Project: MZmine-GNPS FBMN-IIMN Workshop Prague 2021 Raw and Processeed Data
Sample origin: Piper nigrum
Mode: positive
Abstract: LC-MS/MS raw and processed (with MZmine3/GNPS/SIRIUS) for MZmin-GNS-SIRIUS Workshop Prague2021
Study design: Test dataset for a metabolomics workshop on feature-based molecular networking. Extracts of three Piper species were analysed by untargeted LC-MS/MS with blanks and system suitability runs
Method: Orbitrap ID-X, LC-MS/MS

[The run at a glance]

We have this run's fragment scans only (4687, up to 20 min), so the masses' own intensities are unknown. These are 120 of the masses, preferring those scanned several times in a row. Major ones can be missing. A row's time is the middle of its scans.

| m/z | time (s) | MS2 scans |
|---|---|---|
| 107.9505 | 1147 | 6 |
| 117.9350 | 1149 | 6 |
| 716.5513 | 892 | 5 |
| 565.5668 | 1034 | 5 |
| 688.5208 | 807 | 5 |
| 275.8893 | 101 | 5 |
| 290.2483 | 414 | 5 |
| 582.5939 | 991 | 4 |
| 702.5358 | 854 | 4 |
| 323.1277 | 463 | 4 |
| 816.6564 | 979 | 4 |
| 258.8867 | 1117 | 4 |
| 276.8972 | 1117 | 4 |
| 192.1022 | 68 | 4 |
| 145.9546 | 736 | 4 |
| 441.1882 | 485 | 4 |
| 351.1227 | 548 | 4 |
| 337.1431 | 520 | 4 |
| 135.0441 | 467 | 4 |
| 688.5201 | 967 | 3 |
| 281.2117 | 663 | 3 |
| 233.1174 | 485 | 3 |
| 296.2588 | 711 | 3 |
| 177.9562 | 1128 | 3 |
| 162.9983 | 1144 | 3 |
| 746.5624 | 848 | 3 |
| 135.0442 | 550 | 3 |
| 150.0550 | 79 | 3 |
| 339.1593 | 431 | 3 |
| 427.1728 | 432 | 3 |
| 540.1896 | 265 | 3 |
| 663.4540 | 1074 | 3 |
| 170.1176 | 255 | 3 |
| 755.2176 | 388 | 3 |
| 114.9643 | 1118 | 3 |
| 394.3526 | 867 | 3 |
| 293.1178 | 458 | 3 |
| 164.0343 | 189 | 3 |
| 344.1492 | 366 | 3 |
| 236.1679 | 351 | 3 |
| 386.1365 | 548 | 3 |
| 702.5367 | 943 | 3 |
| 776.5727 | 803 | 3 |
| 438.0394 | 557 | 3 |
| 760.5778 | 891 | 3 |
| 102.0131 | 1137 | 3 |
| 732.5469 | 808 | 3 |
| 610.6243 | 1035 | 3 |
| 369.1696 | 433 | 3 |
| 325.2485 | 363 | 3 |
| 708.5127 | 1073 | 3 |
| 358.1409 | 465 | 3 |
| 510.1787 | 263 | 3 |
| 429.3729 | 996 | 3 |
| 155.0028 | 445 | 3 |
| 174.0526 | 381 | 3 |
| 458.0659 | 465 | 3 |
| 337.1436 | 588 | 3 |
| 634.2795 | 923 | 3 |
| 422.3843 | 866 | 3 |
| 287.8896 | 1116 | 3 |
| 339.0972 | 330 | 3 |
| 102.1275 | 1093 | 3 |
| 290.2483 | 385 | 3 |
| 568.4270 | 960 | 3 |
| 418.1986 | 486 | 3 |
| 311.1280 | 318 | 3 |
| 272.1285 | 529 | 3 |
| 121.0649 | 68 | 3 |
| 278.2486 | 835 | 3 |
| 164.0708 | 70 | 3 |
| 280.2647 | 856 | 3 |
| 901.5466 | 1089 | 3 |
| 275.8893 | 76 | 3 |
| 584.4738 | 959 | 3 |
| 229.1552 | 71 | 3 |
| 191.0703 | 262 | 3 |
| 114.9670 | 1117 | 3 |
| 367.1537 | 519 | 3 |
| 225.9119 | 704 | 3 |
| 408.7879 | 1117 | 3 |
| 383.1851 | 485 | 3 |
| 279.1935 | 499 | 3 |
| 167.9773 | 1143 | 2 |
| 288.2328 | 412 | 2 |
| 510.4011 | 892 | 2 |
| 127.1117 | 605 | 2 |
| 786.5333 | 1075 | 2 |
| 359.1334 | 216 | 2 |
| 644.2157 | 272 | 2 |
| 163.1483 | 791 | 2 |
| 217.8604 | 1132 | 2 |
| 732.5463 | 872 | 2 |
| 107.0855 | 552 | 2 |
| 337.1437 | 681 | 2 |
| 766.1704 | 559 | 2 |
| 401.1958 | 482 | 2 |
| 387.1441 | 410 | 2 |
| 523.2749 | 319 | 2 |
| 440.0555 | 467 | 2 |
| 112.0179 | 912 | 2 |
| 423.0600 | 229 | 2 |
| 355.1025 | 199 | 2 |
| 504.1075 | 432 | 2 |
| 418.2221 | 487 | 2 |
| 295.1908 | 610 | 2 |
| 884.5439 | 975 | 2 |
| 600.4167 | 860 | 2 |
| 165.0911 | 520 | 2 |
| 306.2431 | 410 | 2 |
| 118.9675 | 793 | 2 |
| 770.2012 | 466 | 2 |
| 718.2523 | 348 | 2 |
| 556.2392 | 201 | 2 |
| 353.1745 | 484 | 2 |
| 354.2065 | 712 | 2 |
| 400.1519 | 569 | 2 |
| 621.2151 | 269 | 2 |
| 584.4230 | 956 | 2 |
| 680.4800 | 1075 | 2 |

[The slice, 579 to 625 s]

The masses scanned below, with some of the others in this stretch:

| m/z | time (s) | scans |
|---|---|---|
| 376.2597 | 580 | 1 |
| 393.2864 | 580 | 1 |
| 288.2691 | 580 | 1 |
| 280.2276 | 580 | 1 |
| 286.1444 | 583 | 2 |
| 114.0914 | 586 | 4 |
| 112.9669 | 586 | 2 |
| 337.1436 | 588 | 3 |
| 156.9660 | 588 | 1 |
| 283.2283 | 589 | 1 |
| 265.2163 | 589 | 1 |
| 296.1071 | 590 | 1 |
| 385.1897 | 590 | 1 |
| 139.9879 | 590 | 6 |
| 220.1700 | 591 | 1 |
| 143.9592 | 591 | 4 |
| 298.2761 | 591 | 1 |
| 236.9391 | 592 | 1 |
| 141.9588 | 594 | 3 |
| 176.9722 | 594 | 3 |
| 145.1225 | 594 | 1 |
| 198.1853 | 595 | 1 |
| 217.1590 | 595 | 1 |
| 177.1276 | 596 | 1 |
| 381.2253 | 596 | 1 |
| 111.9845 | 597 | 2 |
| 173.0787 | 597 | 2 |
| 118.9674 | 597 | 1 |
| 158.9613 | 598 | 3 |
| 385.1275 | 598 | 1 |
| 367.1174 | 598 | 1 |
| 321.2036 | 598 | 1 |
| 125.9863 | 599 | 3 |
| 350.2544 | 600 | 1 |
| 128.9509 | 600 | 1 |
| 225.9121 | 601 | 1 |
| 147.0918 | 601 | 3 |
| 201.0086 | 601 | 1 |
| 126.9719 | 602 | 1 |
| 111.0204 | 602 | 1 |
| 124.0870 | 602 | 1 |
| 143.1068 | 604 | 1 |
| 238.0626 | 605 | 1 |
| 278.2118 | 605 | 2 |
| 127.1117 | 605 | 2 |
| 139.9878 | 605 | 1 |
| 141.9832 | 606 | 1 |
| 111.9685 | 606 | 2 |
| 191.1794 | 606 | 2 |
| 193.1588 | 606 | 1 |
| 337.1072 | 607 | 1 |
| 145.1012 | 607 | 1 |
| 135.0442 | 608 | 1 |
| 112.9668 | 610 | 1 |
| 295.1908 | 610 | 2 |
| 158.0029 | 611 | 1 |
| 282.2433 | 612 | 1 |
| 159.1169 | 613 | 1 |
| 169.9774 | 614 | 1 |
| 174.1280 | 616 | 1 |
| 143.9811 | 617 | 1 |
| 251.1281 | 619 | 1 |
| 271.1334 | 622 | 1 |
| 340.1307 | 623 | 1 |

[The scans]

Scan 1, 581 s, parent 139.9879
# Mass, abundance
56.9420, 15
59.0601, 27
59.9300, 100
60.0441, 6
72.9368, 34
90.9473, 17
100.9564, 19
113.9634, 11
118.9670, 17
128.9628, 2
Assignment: Reads as inorganic or metal-containing ion. Confidence 0.80.

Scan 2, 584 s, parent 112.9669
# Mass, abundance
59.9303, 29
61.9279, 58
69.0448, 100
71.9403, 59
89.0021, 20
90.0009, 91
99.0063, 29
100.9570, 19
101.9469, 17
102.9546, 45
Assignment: Reads as inorganic or metal-containing ion. Confidence 0.80.

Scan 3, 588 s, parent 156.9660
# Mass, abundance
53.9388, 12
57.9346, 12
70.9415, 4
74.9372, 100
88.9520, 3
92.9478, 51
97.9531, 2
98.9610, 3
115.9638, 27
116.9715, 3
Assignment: Reads as inorganic or metal-containing ion. Confidence 0.80.

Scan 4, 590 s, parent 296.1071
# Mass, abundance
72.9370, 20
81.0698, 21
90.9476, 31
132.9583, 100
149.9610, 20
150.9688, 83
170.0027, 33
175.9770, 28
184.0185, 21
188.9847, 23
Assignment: Likely iron adduct ion: FeC14H24O3+. Confidence 0.81.

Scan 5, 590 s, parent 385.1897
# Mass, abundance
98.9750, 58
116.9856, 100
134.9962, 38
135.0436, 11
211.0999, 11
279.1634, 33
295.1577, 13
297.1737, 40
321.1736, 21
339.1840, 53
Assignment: Mass differences fit CH2O2 to 339.1840. Tentative formulas, best first: C17H29N4O4S+ 0.15.

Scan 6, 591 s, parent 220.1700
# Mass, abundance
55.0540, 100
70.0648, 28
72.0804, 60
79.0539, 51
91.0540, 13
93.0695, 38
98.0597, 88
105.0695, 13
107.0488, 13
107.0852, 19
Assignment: Tentatively the lipid FA 10:3 amide of pyrrolidine (C14H21NO, [M+H]+). Confidence 0.61.
Peak assignments: 107.0852 C8H11+ | 107.0488 C7H7O+ | 105.0695 C8H9+ | 98.0597 C5H8NO+ | 93.0695 C7H9+ | 91.0540 C7H7+ | 79.0539 C6H7+ | 72.0804 C4H10N+ | 70.0648 C4H8N+ | 55.0540 C4H7+

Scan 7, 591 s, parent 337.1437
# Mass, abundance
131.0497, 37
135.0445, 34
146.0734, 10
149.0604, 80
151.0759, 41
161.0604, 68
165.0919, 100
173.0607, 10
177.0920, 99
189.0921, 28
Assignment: Unassigned.

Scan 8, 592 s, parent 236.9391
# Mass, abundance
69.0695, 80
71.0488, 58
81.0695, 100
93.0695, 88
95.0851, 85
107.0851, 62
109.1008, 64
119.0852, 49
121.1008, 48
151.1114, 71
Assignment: Unassigned.

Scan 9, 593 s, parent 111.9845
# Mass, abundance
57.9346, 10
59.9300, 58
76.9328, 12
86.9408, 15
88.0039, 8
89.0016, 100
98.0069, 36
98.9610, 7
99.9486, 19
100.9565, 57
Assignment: Reads as inorganic or metal-containing ion. Confidence 0.80.

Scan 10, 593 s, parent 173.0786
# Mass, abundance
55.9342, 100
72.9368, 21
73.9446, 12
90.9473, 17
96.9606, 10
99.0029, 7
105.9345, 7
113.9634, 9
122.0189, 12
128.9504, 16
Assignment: Reads as inorganic or metal-containing ion. Confidence 0.80.

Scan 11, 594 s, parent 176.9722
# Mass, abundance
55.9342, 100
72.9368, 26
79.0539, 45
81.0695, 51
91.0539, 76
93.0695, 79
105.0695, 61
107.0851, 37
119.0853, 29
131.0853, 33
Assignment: Reads as inorganic or metal-containing ion. This scan alone may not settle the call. Confidence 0.78.

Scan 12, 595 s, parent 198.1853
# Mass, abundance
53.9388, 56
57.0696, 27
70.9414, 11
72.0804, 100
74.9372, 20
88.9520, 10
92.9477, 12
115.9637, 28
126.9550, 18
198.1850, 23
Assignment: Ion C12H24NO+, likely [M+H]+ of C12H23NO; structure open. Much of the strong signal is not assigned to this ion.

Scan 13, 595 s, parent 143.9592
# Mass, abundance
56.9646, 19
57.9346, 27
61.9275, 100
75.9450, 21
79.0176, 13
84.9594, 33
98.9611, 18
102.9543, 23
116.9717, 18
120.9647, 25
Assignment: Reads as inorganic or metal-containing ion. Confidence 0.80.

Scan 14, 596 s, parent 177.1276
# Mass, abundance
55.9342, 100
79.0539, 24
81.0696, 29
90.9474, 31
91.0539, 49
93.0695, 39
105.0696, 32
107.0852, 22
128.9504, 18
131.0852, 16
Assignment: The ion is C12H17O+. Confidence 1.00.
Peak assignments: 131.0852 C10H11+ | 107.0852 C8H11+ | 105.0696 C8H9+ | 93.0695 C7H9+ | 91.0539 C7H7+ | 81.0696 C6H9+ | 79.0539 C6H7+

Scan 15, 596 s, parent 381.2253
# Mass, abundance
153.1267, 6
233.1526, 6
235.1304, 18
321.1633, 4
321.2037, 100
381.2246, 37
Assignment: Best ion formula, uncertain: C19H34NaO6+. Confidence 0.50.
Peak assignments: 381.2246 C19H34NaO6+ precursor | 321.2037 C17H30NaO4+ | 235.1304 C12H20NaO3+ | 153.1267 C10H17O+

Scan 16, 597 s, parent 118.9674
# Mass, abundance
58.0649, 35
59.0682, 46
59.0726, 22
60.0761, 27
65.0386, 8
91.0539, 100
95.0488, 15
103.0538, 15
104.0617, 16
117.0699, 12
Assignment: Not annotated.

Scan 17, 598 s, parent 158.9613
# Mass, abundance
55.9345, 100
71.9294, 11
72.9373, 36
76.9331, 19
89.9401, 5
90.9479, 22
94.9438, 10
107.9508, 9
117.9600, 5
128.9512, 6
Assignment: Reads as inorganic or metal-containing ion. Confidence 0.80.

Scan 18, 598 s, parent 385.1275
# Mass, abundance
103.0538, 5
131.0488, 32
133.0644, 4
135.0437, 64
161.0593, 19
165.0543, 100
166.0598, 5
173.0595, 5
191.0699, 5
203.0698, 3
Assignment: [M+H]+ of C21H20O7; best candidate, uncertain: COc1cc(CC2C(=O)OCC2Cc2ccc3c(c2)OCO3)cc2c1OCO2. Confidence 0.63. Likely class: Furanoid lignans.
Peak assignments: 191.0699 C11H11O3+ | 173.0595 C11H9O2+ | 165.0543 C9H9O3+ | 161.0593 C10H9O2+ | 135.0437 C8H7O2+ | 133.0644 C9H9O+ | 131.0488 C9H7O+ | 103.0538 C8H7+
Ranked candidates for C21H20O7 [M+H]+: COc1cc(CC2C(=O)OCC2Cc2ccc3c(c2)OCO3)cc2c1OCO2: 0.63 | other: 0.37

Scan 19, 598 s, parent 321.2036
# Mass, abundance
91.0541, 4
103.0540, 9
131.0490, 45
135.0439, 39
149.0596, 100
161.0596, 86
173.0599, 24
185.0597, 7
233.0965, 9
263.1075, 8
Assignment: Low-mass fragments fit 103.0540 C8H7+. Tentative formulas, best first: C17H30NaO4+ 0.09.

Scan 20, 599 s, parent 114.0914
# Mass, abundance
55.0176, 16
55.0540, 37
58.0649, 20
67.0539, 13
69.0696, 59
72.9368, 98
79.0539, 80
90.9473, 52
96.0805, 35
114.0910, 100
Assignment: Ion C6H12NO+, likely [M+H]+ of C6H11NO; structure open. Confidence 0.79.
Peak assignments: 114.0910 C6H12NO+ precursor | 96.0805 C6H10N+ | 79.0539 C6H7+ | 69.0696 C5H9+ | 67.0539 C5H7+ | 58.0649 C3H8N+ | 55.0540 C4H7+ | 55.0176 C3H3O+
Ranked candidates: Caprolactam, OC1=NCCCCC1 as [M+H]+: 0.12 | Aminocaproic acid, NCCCCCC(=O)O as [M+H-H2O]+: 0.04 | Leucine, CC(C)CC(N)C(=O)O as [M+H-H2O]+: 0.04 | 3-iminohexan-2-one, CCCC(=N)C(C)=O as [M+H]+: 0.03 | other: 0.77

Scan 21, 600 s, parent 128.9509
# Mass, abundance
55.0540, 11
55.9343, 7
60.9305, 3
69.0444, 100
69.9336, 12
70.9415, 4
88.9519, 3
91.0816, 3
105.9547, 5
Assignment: Unassigned.

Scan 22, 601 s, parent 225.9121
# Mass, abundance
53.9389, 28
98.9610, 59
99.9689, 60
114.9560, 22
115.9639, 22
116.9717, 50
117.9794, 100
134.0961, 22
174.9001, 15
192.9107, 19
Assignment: Reads as inorganic or metal-containing ion. Confidence 0.80.

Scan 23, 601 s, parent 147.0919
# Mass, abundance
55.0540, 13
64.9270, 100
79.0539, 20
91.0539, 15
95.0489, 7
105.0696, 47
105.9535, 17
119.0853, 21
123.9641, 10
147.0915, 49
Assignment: Ion C9H11N2+, likely [M+H]+ of C9H10N2; structure open.

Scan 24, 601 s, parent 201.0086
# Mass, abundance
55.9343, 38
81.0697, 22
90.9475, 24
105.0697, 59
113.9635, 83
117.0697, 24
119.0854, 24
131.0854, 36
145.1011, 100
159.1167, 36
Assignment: Likely iron adduct ion: FeC6H11NO3+. Confidence 0.91.

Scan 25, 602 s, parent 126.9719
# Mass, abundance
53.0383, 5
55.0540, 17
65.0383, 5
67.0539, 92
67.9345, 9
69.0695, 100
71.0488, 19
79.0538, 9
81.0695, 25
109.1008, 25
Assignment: Reads as inorganic or metal-containing ion. This scan alone may not settle the call. Confidence 0.78.

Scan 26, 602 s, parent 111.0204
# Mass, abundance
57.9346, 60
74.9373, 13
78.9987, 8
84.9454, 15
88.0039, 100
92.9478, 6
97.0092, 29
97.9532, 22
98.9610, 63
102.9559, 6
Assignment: Reads as inorganic or metal-containing ion. Confidence 0.80.

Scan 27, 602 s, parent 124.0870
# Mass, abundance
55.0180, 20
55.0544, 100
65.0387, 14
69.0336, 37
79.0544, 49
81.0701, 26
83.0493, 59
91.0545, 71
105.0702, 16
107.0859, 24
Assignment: Ion C6H10N3+, likely [M+H]+ of C6H9N3; structure open.

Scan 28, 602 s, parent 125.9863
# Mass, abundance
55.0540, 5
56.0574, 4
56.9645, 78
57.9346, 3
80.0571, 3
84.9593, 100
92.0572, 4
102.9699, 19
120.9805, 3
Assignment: Likely calcium adduct ion: CaC3H4NO2+. Confidence 0.65.

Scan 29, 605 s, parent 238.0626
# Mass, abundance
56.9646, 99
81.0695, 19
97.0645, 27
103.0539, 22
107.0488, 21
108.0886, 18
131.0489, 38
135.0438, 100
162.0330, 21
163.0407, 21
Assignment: Low-mass fragments fit 107.0488 C7H7O+, 103.0539 C8H7+, 97.0645 C6H9O+, 81.0695 C6H9+.

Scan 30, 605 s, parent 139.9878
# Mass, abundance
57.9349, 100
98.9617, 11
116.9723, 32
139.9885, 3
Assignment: Reads as inorganic or metal-containing ion. Confidence 0.80.

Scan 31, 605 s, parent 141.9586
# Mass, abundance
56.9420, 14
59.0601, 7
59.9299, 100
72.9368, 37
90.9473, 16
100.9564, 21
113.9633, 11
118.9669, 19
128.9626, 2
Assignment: Reads as inorganic or metal-containing ion. Confidence 0.80.

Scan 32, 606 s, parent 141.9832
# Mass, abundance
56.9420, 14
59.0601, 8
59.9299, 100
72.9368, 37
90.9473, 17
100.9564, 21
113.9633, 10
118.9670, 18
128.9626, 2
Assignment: Reads as inorganic or metal-containing ion. Confidence 0.80.

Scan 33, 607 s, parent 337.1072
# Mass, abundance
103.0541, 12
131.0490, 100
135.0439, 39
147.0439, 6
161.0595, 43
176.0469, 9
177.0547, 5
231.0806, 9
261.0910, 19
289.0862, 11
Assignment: [M+H-H2O]+ of C20H18O6; best candidate, uncertain: Hinokinin, O=C1OCC(Cc2ccc3c(c2)OCO3)C1Cc1ccc2c(c1)OCO2. Confidence 0.63. Likely class: Furanoid lignans.
Peak assignments: 289.0862 C19H13O3+ | 261.0910 C18H13O2+ | 231.0806 C17H11O+ | 177.0547 C10H9O3+ | 161.0595 C10H9O2+ | 147.0439 C9H7O2+ | 135.0439 C8H7O2+ | 131.0490 C9H7O+ | 103.0541 C8H7+
Ranked candidates for C20H18O6 [M+H-H2O]+: Hinokinin, O=C1OCC(Cc2ccc3c(c2)OCO3)C1Cc1ccc2c(c1)OCO2: 0.63 | other: 0.37

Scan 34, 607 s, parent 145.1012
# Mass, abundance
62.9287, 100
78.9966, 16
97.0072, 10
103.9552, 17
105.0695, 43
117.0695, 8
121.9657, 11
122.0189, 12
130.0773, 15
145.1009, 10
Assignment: The ion is C11H13+. This scan alone may not settle the call. Much of the strong signal is not assigned to this ion.

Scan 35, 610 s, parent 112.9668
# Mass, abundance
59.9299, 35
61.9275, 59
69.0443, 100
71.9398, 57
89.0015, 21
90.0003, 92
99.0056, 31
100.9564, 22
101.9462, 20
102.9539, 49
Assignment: Reads as inorganic or metal-containing ion. Confidence 0.80.

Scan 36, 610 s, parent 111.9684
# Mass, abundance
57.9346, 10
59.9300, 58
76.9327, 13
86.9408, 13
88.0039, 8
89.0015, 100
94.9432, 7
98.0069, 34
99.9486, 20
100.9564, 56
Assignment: Reads as inorganic or metal-containing ion. Confidence 0.80.

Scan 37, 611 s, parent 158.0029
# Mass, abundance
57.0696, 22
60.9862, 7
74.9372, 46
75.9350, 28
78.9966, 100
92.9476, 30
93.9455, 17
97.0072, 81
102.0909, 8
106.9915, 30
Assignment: Unknown.

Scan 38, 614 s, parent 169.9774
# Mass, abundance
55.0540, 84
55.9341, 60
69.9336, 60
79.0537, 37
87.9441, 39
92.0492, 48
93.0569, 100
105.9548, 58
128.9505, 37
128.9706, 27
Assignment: Not annotated.

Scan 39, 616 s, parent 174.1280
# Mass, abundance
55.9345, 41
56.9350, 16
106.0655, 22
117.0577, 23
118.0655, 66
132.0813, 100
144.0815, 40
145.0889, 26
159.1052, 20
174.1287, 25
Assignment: Best ion formula, uncertain: C12H16N+. This ion alone may not settle the call. Confidence 0.58.
Peak assignments: 174.1287 C12H16N+ precursor | 145.0889 C10H11N+• | 132.0813 C9H10N+ | 118.0655 C8H8N+ | 117.0577 C8H7N+• | 106.0655 C7H8N+

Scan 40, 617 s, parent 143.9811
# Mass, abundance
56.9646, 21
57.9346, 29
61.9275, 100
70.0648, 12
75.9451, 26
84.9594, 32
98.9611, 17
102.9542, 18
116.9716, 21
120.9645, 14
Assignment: Reads as inorganic or metal-containing ion. Confidence 0.80.

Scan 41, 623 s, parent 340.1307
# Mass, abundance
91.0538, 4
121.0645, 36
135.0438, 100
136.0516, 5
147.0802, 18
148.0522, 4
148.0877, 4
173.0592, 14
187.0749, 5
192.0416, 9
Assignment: Tentative formulas, best first: C16H23NO5P+ 0.77. The first would be C16H22NO5P as [M+H]+. Assuming C16H23NO5P+: assigned ions: 192.0416 C6H11NO4P+, 187.0749 C12H11O2+, 173.0592 C11H9O2+, 147.0802 C10H11O+, 135.0438 C8H7O2+, 121.0645 C8H9O+.

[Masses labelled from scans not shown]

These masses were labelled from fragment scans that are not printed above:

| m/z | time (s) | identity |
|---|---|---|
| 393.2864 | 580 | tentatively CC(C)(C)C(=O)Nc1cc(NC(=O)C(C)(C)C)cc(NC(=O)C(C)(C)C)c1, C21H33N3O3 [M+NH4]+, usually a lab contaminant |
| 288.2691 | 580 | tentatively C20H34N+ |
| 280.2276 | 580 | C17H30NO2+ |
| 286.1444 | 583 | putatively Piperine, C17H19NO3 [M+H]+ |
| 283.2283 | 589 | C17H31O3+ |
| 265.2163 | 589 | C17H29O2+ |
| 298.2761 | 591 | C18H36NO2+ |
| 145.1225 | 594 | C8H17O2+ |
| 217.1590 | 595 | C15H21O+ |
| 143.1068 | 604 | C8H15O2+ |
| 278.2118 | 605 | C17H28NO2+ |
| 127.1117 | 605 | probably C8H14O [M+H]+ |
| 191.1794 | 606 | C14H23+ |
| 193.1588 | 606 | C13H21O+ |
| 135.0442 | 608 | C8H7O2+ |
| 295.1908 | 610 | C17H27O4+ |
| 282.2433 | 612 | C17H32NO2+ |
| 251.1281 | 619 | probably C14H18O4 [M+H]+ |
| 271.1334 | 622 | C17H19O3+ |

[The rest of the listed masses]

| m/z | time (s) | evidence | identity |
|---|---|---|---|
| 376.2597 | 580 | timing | probably [M+H]+ of the molecule that gives 393.2864 (C21H33N3O3), usually a lab contaminant |
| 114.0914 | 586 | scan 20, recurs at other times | probably C6H11NO [M+H]+ (perhaps background, or a peak's tail) |
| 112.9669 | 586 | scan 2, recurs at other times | probably an inorganic or metal-containing ion (perhaps background, or a peak's tail) |
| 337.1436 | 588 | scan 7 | not assigned |
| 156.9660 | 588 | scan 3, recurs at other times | probably an inorganic or metal-containing ion (perhaps background, or a peak's tail) |
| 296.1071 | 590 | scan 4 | probably an iron adduct ion |
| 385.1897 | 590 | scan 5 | not assigned |
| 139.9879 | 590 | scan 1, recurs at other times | probably an inorganic or metal-containing ion (perhaps background, or a peak's tail) |
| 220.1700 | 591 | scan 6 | tentatively FA 10:3 amide of pyrrolidine, C14H21NO [M+H]+ |
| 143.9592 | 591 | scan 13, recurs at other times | probably an inorganic or metal-containing ion (perhaps background, or a peak's tail) |
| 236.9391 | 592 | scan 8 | not assigned |
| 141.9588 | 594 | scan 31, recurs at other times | probably an inorganic or metal-containing ion (perhaps background, or a peak's tail) |
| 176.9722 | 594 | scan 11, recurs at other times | probably an inorganic or metal-containing ion (perhaps background, or a peak's tail) |
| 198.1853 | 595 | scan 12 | probably C12H23NO [M+H]+ (the spectrum may be mixed) |
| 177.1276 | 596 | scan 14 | C12H17O+ |
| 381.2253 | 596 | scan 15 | tentatively C19H34NaO6+ |
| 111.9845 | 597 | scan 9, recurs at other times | probably an inorganic or metal-containing ion (perhaps background, or a peak's tail) |
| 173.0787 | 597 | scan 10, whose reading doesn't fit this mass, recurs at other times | not assigned (perhaps background, or a peak's tail) |
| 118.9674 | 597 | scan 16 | not assigned |
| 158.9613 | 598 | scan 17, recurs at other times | probably an inorganic or metal-containing ion (perhaps background, or a peak's tail) |
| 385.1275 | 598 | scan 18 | tentatively COc1cc(CC2C(=O)OCC2Cc2ccc3c(c2)OCO3)cc2c1OCO2, C21H20O7 [M+H]+ |
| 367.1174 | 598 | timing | probably [M+H-H2O]+ of the molecule that gives 385.1275 (C21H20O7) |
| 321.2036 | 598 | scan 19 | not assigned |
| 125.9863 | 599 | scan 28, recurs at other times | probably a calcium adduct ion (perhaps background, or a peak's tail) |
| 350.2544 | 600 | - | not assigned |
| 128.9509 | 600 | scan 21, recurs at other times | not assigned (perhaps background, or a peak's tail) |
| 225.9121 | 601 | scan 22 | probably an inorganic or metal-containing ion |
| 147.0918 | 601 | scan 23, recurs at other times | probably C9H10N2 [M+H]+ (perhaps background, or a peak's tail) |
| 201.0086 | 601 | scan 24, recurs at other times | probably an iron adduct ion (perhaps background, or a peak's tail) |
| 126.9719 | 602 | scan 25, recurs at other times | probably an inorganic or metal-containing ion (perhaps background, or a peak's tail) |
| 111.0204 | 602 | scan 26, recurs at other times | probably an inorganic or metal-containing ion (perhaps background, or a peak's tail) |
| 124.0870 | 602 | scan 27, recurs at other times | probably C6H9N3 [M+H]+ (perhaps background, or a peak's tail) |
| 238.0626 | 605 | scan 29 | not assigned |
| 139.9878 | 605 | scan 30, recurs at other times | probably an inorganic or metal-containing ion (perhaps background, or a peak's tail) |
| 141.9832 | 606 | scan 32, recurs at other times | probably an inorganic or metal-containing ion (perhaps background, or a peak's tail) |
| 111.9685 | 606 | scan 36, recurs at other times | probably an inorganic or metal-containing ion (perhaps background, or a peak's tail) |
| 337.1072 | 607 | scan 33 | tentatively Hinokinin, C20H18O6 [M+H-H2O]+ |
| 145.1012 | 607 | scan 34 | probably C11H13+ (the spectrum may be mixed) |
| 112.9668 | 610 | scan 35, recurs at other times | probably an inorganic or metal-containing ion (perhaps background, or a peak's tail) |
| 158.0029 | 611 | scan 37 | not assigned |
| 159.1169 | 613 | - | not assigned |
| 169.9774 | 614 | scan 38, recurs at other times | not assigned (perhaps background, or a peak's tail) |
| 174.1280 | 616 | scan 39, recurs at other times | tentatively C12H16N+ (perhaps background, or a peak's tail) |
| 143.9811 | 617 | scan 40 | probably an inorganic or metal-containing ion |
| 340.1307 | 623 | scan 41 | not assigned |

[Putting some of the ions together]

- At 580 s, 2 masses probably come from one molecule, tentatively CC(C)(C)C(=O)Nc1cc(NC(=O)C(C)(C)C)cc(NC(=O)C(C)(C)C)c1 (C21H33N3O3), usually a lab contaminant: 393.2864 [M+NH4]+ and 376.2597 [M+H]+.
- At 598 s, 2 masses probably come from one molecule, tentatively COc1cc(CC2C(=O)OCC2Cc2ccc3c(c2)OCO3)cc2c1OCO2 (C21H20O7): 385.1275 [M+H]+ and 367.1174 [M+H-H2O]+.